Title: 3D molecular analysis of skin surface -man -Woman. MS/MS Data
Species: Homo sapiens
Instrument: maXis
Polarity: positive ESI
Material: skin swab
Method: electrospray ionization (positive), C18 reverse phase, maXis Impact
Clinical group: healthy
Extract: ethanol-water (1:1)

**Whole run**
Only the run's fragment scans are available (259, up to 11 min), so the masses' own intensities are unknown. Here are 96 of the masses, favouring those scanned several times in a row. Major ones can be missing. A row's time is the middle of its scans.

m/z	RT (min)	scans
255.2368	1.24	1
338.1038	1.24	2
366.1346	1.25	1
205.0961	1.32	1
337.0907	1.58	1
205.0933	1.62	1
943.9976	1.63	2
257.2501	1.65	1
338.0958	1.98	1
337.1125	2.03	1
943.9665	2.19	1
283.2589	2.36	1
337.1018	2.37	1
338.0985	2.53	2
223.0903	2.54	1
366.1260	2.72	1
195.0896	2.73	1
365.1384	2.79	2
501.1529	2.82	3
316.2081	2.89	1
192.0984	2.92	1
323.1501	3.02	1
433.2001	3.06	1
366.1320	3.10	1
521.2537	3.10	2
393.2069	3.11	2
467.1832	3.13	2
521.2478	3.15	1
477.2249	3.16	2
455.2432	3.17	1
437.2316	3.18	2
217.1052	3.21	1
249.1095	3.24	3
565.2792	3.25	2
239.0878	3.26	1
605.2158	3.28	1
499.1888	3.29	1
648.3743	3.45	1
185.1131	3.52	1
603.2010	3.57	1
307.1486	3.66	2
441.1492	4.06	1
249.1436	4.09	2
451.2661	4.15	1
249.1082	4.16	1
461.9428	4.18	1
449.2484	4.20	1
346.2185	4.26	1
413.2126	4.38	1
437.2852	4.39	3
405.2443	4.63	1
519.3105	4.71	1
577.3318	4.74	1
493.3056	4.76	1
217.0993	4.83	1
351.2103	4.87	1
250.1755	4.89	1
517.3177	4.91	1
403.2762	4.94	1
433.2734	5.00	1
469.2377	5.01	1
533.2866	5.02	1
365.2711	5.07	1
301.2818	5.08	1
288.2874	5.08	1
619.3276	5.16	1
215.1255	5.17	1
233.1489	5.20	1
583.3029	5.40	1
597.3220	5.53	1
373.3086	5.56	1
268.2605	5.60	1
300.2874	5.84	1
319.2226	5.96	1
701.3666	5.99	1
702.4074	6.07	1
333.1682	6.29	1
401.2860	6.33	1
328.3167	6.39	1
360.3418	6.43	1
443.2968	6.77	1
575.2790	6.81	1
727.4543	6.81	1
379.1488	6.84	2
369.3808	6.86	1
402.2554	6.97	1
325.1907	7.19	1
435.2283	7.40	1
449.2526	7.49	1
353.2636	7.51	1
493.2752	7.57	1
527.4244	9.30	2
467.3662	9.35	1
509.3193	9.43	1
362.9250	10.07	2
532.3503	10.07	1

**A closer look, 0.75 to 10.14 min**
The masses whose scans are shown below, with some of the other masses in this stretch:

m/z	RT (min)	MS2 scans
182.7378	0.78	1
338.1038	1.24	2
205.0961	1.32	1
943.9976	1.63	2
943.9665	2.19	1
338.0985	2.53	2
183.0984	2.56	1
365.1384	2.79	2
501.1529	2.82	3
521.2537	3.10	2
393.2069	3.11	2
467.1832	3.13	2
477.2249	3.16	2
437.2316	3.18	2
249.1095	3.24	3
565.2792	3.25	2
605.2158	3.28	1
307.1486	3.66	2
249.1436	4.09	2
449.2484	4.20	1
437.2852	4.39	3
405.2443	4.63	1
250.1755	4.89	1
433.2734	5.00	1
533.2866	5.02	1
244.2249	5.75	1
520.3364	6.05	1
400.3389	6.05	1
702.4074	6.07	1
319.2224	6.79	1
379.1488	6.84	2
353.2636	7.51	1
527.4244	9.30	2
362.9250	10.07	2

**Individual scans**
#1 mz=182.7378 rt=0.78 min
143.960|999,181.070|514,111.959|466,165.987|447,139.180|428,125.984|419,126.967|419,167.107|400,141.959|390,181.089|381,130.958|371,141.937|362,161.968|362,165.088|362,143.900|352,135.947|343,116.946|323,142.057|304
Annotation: Likely inorganic or metal-containing ion.

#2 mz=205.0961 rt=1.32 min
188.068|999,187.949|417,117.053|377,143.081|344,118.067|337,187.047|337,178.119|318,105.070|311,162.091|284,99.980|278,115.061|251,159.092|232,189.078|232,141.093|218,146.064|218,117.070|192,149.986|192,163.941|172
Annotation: Tentative composition C11H13N2O2+.

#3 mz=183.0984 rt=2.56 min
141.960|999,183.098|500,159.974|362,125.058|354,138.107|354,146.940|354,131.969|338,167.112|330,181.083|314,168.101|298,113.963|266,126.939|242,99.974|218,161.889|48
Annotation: Tentative composition C6H11N6O+. The call may need more than this one scan. Some main peaks are unassigned, so the spectrum may be mixed.

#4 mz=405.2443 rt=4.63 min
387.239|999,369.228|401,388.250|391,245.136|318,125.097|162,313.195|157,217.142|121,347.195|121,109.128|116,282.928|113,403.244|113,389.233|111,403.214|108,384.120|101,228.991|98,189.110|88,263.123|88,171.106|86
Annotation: Tentative composition C20H37O8+.
Assigned peaks: 125.097 C8H13O+; 217.142 C11H21O4+ (C9H16O4 lost); 245.136 C12H21O5+ (C8H16O3 lost); 369.228 C20H33O6+ (2 H2O lost); 387.239 C20H35O7+ (H2O lost)

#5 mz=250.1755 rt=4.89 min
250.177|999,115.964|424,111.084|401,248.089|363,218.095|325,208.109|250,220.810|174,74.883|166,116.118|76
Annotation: Tentative composition C13H25NNaO2+. Another ion of the same compound would help confirm this. Some main peaks are unassigned, so the spectrum may be mixed.

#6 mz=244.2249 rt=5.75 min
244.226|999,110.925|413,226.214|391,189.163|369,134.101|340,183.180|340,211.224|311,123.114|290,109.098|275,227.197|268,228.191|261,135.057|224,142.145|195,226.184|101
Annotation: Tentative composition C14H30NO2+. This scan alone may not settle the call. Some main peaks are unassigned, so the spectrum may be mixed.

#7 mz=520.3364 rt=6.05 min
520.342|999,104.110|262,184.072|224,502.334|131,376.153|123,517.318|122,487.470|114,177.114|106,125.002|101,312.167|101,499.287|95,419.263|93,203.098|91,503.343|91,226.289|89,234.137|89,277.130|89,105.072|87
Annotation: Tentative composition C26H51NO7P+. This scan alone may not settle the call.

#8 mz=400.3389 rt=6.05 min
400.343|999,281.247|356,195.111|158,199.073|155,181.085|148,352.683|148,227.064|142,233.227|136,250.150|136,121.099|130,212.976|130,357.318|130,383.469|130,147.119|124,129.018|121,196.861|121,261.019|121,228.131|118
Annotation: Tentative composition C23H46NO4+. This scan alone may not settle the call.

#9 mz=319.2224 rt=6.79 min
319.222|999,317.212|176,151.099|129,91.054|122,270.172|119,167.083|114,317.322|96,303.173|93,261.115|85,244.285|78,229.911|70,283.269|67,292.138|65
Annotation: Tentative composition C18H32NaO3+. Another ion of the same compound would help confirm this.

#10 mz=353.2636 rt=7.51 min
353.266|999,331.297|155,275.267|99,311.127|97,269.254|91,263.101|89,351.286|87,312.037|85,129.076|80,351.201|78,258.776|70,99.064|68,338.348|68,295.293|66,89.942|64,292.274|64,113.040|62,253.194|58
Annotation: Tentative composition C19H38NaO4+. Another ion of the same compound would help confirm this.

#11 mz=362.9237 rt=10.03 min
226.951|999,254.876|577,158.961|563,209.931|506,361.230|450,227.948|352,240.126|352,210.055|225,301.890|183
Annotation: Likely salt cluster ion.

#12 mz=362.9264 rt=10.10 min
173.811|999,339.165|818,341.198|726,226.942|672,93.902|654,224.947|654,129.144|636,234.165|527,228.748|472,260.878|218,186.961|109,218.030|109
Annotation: Likely salt cluster ion. This scan alone may not settle the call.

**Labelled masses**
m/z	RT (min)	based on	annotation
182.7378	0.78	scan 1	probably an inorganic or metal-containing ion
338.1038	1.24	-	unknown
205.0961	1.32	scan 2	tentatively C11H13N2O2+
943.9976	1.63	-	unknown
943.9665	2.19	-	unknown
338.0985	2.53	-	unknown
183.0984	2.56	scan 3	tentatively C6H11N6O+ (the spectrum may be mixed)
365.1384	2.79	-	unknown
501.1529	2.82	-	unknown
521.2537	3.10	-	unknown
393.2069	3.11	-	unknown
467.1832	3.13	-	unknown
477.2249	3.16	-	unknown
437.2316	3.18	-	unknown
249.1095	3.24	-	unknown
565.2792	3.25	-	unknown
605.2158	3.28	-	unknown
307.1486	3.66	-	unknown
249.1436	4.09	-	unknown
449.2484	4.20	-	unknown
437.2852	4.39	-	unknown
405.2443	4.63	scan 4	tentatively C20H37O8+
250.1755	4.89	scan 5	tentatively C13H25NNaO2+ (the spectrum may be mixed)
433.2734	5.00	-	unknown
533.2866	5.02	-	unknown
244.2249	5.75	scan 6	tentatively C14H30NO2+ (the spectrum may be mixed)
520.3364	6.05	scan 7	tentatively C26H51NO7P+
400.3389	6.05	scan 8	tentatively C23H46NO4+
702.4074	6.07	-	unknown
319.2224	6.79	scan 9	tentatively C18H32NaO3+
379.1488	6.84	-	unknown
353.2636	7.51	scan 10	tentatively C19H38NaO4+
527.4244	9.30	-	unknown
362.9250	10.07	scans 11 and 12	probably a salt cluster ion